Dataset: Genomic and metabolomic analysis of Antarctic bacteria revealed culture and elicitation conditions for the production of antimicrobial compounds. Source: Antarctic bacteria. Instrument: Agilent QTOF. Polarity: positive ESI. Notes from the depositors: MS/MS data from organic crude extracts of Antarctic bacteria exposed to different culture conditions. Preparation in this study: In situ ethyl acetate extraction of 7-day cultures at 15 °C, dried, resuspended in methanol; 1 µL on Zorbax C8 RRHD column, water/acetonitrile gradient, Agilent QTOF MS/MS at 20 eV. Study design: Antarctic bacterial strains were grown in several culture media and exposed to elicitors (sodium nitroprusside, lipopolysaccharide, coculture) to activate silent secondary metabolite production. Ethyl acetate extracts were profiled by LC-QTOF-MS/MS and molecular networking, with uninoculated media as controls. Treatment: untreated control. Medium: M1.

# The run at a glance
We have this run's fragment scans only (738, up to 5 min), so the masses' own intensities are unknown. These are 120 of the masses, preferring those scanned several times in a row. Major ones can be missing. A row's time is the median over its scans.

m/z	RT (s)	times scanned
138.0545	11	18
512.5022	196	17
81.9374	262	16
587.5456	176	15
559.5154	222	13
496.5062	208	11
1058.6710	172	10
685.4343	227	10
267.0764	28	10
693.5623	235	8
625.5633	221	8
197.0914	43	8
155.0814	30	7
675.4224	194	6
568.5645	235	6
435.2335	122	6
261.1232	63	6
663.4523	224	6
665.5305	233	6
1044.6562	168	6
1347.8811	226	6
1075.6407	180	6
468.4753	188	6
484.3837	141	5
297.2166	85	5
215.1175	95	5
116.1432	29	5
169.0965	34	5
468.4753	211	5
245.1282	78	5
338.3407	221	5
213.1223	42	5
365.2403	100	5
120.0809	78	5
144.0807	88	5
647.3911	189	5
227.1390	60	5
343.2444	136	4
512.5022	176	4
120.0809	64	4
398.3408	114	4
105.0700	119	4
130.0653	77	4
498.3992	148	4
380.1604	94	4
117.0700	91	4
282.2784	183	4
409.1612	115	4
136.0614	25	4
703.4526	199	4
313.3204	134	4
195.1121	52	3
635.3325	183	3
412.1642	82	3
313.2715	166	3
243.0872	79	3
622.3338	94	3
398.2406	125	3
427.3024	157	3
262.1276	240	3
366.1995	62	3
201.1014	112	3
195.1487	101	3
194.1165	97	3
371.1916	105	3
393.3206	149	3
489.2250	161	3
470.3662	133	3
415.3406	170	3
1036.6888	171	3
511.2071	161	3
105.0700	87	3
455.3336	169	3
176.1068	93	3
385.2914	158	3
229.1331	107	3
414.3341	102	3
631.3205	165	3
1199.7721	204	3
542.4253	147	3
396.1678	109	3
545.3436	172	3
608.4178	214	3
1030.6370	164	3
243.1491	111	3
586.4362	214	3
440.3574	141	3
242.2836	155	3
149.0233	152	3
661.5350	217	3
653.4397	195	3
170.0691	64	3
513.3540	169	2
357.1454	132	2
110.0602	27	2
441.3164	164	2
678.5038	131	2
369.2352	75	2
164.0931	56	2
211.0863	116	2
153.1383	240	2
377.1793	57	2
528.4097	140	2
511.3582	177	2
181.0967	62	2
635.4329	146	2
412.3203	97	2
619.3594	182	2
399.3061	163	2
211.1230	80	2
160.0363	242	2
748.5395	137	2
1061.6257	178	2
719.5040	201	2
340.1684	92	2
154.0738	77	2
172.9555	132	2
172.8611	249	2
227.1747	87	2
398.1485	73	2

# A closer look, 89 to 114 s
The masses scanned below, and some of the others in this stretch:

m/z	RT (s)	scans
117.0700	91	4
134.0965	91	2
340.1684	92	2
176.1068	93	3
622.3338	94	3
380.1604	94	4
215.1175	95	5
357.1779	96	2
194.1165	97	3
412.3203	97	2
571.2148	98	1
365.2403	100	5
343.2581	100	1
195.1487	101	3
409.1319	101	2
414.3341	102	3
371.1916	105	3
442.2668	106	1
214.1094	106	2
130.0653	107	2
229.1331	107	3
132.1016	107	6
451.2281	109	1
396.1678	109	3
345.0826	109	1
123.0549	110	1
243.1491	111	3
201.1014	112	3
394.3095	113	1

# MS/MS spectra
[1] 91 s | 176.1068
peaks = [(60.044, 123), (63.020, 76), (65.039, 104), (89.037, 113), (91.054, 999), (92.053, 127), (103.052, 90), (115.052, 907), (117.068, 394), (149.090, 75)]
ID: Composition C11H14NO+; not identified further. A better scan would help confirm this.

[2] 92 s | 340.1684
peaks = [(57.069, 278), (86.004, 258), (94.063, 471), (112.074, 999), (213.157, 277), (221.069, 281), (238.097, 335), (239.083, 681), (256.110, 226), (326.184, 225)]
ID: By mass alone: 57.069 C4H9+. No confident formula. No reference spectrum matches.

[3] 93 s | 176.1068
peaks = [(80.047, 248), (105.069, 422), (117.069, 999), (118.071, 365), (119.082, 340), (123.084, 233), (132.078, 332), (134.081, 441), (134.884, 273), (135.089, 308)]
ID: Tentative composition C11H14NO+. Much of the strong signal is not assigned to this ion.

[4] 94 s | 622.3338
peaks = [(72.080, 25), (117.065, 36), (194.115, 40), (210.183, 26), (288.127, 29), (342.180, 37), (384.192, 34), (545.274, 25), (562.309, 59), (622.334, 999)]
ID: Precursor loses C2H4O2 to 562.309. By mass alone: 72.080 C4H10N+. No confident formula. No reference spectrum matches.

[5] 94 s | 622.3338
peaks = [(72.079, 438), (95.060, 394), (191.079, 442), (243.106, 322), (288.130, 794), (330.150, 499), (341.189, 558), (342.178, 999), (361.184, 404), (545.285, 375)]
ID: By mass alone: 72.079 C4H10N+. No confident formula. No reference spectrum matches.

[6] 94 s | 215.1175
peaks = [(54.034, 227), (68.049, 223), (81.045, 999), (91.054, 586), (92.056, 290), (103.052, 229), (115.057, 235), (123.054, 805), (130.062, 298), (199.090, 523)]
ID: C13H15N2O+; most likely C13H14N2O as [M+H]+. No structure assigned.
Peak assignments:
123.054: C6H7N2O+ (C7H8 lost)
91.054: C7H7+
81.045: C4H5N2+
68.049: C4H6N+
54.034: C3H4N+

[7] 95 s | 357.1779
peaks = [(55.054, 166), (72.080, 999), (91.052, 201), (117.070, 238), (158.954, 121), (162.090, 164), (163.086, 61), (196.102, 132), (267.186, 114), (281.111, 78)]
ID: By mass alone: 117.070 C9H9+, 72.080 C4H10N+, 55.054 C4H7+. No confident formula. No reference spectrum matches.

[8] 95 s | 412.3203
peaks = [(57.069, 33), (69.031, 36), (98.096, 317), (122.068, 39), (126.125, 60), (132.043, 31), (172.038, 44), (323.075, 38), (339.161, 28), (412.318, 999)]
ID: Tentative composition C27H42NO2+.
Peak assignments:
412.318: C27H42NO2+ (precursor)
172.038: C10H6NO2+
132.043: C8H6NO+
98.096: C6H12N+
57.069: C4H9+

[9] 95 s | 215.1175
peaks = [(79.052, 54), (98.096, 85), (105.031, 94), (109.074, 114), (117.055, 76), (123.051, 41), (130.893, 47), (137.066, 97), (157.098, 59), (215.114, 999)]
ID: By mass alone: 98.096 C6H12N+. No confident formula. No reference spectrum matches.

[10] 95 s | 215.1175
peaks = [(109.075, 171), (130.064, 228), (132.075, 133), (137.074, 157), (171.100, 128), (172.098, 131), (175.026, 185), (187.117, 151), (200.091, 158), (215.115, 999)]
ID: C13H15N2O+; most likely C13H14N2O as [M+H]+. No structure assigned.

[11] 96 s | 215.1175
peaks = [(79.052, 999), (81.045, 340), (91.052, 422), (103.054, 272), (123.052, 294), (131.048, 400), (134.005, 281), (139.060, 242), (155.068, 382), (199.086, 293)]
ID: Composition C13H15N2O+; not identified further. A better scan would help confirm this. Much of the strong signal is not assigned to this ion.

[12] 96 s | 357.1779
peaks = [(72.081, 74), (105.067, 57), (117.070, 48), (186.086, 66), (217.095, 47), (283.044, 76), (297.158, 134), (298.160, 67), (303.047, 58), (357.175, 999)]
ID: Precursor loses C2H4O2 to 297.158. By mass alone: 117.070 C9H9+, 72.081 C4H10N+. No confident formula. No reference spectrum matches.

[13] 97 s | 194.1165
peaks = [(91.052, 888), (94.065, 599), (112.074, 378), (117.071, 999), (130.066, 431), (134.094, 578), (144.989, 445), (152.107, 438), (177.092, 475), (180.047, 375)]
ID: C11H16NO2+; most likely C11H15NO2 as [M+H]+. No structure assigned.

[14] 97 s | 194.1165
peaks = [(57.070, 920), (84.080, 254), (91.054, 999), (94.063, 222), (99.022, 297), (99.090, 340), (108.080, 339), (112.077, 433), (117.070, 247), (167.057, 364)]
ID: C11H16NO2+; most likely C11H15NO2 as [M+H]+. No structure assigned.
Peak assignments:
117.070: C9H9+ (C2H7NO2 lost)
108.080: C7H10N+ (C4H6O2 lost)
91.054: C7H7+
84.080: C5H10N+
57.070: C4H9+

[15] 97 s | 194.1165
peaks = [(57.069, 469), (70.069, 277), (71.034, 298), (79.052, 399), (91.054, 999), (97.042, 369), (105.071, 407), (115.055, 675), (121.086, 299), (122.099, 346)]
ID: Composition C11H16NO2+; not identified further. Much of the strong signal is not assigned to this ion.

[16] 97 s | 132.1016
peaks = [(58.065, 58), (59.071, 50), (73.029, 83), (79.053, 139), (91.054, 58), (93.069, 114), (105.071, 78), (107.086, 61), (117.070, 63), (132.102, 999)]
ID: C6H14NO2+; most likely C6H13NO2 as [M+H]+. No structure assigned.

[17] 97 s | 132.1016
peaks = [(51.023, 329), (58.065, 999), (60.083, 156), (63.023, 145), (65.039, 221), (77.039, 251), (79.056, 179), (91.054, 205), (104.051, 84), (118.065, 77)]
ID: C6H14NO2+; most likely C6H13NO2 as [M+H]+. No structure assigned. A better scan would help confirm this.
Peak assignments:
65.039: C5H5+
63.023: C5H3+
58.065: C3H8N+ (C3H6O2 lost)
51.023: C4H3+

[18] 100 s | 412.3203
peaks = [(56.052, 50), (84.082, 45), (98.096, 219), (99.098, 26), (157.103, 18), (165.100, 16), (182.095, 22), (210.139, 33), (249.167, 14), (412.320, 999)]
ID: Tentative composition C27H42NO2+.
Peak assignments:
412.320: C27H42NO2+ (precursor)
182.095: C13H12N+
98.096: C6H12N+
84.082: C5H10N+

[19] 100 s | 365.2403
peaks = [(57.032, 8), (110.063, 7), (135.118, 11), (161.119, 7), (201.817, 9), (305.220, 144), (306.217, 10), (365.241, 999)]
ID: Tentative composition C18H34N2NaO4+.
Peak assignments:
365.241: C18H34N2NaO4+ (precursor)
305.220: C16H30N2NaO2+ (C2H4O2 lost)
135.118: C10H15+
57.032: C3H5O+

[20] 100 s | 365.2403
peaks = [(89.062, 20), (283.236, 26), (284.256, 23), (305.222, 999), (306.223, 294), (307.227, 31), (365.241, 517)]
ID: Precursor loses C2H4O2 to 305.222. Ranked ion formulas (unconfirmed): C20H33N2O4+, score 0.08. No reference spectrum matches.

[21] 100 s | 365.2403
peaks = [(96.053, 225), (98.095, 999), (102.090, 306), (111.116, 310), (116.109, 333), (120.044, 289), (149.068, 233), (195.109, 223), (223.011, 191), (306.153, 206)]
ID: By mass alone: 111.116 C8H15+, 98.095 C6H12N+. No confident formula. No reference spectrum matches.

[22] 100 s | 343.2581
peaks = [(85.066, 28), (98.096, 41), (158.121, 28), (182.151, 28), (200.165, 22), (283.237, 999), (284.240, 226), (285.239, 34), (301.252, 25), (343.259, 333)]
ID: Tentative composition C18H35N2O4+.
Peak assignments:
343.259: C18H35N2O4+ (precursor)
283.237: C16H31N2O2+ (C2H4O2 lost)
98.096: C6H12N+

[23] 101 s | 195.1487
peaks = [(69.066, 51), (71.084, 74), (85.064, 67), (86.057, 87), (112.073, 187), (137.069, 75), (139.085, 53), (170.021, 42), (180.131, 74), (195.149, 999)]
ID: Tentative composition C11H19N2O+. A better scan would help confirm this.

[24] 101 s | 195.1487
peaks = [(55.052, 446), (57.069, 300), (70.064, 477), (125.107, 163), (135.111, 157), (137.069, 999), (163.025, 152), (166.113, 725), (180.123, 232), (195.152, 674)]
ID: By mass alone: 125.107 C7H13N2+, 70.064 C4H8N+, 57.069 C4H9+. No confident formula. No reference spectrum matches.

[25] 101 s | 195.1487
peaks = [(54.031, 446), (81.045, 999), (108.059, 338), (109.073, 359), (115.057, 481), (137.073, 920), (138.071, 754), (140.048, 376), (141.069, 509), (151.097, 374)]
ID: Composition C11H19N2O+; not identified further. A better scan would help confirm this. Much of the strong signal is not assigned to this ion.

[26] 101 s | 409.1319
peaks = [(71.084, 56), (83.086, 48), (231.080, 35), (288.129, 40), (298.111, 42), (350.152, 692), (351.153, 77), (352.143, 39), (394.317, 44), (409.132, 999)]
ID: By mass alone: 83.086 C6H11+, 71.084 C5H11+. No confident formula. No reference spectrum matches.

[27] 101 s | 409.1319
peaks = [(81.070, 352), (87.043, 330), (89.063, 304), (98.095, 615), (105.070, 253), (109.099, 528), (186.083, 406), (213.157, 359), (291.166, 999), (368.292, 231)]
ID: By mass alone: 105.070 C8H9+, 98.095 C6H12N+, 87.043 C4H7O2+, 81.070 C6H9+. No confident formula. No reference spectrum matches.

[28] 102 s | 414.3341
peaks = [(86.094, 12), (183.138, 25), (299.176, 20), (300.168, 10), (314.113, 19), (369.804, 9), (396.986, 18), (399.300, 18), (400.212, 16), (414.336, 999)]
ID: Tentative composition C27H44NO2+. A better scan would help confirm this.

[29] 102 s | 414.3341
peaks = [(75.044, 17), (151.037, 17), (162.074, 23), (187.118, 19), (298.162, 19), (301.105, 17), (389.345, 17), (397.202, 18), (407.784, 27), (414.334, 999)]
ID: Tentative composition C27H44NO2+. A better scan would help confirm this.

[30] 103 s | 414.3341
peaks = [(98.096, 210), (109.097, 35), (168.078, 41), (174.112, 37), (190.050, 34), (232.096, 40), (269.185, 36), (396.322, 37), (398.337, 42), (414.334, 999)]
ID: Tentative composition C27H44NO2+.

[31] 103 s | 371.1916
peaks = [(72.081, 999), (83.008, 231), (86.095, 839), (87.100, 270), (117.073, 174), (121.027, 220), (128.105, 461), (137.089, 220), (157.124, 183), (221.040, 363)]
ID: By mass alone: 86.095 C5H12N+, 72.081 C4H10N+. No confident formula. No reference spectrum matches.

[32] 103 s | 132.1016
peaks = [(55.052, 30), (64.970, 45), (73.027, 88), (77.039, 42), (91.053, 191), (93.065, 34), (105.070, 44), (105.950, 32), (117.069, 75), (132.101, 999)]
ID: C6H14NO2+; most likely C6H13NO2 as [M+H]+. No structure assigned.

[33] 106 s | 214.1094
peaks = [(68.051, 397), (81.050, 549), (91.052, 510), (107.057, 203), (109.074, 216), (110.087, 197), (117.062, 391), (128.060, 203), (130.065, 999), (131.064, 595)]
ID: Precursor loses C6H10O4 to 68.051. By mass alone: 68.051 C4H6N+. No confident formula. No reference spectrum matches.

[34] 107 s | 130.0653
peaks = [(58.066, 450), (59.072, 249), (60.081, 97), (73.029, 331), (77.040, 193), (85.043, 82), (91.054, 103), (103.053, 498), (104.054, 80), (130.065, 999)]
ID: Composition C9H8N+; not identified further.

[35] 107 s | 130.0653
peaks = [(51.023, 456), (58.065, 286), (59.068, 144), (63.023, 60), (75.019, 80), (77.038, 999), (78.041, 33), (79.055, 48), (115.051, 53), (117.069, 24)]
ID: Composition C9H8N+; not identified further.
Peak assignments:
77.038: C6H5+ (C3H3N lost)
63.023: C5H3+ (C4H5N lost)
51.023: C4H3+ (C5H5N lost)

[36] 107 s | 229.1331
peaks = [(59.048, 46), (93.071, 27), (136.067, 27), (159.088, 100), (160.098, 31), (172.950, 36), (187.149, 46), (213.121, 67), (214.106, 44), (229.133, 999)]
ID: Composition C14H17N2O+; not identified further. A better scan would help confirm this.

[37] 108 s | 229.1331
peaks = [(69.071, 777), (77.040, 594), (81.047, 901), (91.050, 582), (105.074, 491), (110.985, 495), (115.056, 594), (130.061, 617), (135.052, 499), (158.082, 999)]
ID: Tentative composition C14H17N2O+. Much of the strong signal is not assigned to this ion.

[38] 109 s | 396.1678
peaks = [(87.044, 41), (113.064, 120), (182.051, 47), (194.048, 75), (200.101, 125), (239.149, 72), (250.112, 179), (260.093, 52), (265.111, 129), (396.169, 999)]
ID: Tentative composition C17H26N5O4S+. Class: Purine nucleosides. A better scan would help confirm this.
Peak assignments:
396.169: C17H26N5O4S+ (precursor)
265.111: C12H17N4OS+
250.112: C11H16N5S+
239.149: C11H19N4O2+
200.101: C8H14N3O3+
87.044: C4H7O2+

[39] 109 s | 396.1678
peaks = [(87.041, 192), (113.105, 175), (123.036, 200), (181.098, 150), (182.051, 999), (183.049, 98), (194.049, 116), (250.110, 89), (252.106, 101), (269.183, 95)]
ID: Tentative composition C17H26N5O4S+. Class: Purine nucleosides. A better scan would help confirm this.
Peak assignments:
269.183: C14H25N2O3+
183.049: C9H11O2S+
181.098: C9H13N2O2+

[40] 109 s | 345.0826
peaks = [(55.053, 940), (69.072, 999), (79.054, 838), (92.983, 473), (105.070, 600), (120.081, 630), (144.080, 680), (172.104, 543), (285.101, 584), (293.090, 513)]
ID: By mass alone: 120.081 C8H10N+, 105.070 C8H9+, 55.053 C4H7+. No confident formula. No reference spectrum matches.

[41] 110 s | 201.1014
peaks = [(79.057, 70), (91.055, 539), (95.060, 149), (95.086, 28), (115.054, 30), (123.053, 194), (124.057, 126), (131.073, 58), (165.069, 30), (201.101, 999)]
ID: C12H13N2O+; most likely C12H12N2O as [M+H]+. No structure assigned.
Possible structures for C12H12N2O [M+H]+ (probability):
0.43 2-Amino-3-benzyloxypyridine, Nc1ncccc1OCc1ccccc1
0.57 other
Peak assignments:
201.101: C12H13N2O+ (precursor)
115.054: C9H7+ (C3H6N2O lost)
95.060: C5H7N2+
91.055: C7H7+

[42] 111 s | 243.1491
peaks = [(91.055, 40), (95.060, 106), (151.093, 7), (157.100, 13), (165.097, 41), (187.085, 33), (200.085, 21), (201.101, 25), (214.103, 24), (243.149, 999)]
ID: C15H19N2O+; most likely C15H18N2O as [M+H]+. No structure assigned. A better scan would help confirm this.
Possible structures for C15H18N2O [M+H]+ (probability):
0.10 6-benzyl-3-(2-methylpropyl)-1H-pyrazin-2-one, CC(C)Cc1ncc(Cc2ccccc2)[nH]c1=O (in silico)
0.90 other
Peak assignments:
243.149: C15H19N2O+ (precursor)
201.101: C12H13N2O+ (C3H6 lost)
187.085: C11H11N2O+ (C4H8 lost)
157.100: C12H13+ (C3H6N2O lost)
95.060: C5H7N2+
91.055: C7H7+

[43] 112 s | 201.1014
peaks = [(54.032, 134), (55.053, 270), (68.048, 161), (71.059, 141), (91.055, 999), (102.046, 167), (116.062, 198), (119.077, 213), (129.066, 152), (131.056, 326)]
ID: C12H13N2O+; most likely C12H12N2O as [M+H]+. No structure assigned.
Possible structures for C12H12N2O [M+H]+ (probability):
0.43 2-Amino-3-benzyloxypyridine, Nc1ncccc1OCc1ccccc1
0.57 other
Peak assignments:
91.055: C7H7+
71.059: C3H7N2+
68.048: C4H6N+
55.053: C4H7+

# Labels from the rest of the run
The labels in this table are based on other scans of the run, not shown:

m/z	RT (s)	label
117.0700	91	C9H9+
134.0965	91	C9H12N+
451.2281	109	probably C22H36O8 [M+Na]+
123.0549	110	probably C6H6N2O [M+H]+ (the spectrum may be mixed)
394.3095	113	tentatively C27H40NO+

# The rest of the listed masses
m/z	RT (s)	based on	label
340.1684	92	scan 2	unlabelled
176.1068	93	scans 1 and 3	probably C11H14NO+
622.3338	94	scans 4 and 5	unlabelled
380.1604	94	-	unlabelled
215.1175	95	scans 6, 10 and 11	probably C13H14N2O [M+H]+
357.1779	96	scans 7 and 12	unlabelled
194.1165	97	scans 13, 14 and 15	probably C11H15NO2 [M+H]+
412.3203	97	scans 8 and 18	tentatively C27H42NO2+
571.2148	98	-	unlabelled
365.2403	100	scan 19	tentatively C18H34N2NaO4+
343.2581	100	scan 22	tentatively C18H35N2O4+
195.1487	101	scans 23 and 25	tentatively C11H19N2O+
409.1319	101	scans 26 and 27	unlabelled
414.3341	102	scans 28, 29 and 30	tentatively C27H44NO2+
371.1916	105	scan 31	unlabelled
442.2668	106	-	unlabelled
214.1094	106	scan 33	unlabelled
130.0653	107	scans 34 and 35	probably C9H8N+
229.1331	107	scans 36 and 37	probably C14H17N2O+
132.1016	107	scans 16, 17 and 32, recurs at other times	probably C6H13NO2 [M+H]+ (perhaps background, or a peak's tail)
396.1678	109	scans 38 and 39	tentatively C17H26N5O4S+
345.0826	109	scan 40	unlabelled
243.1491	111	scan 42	probably C15H18N2O [M+H]+
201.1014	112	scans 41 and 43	probably C12H12N2O [M+H]+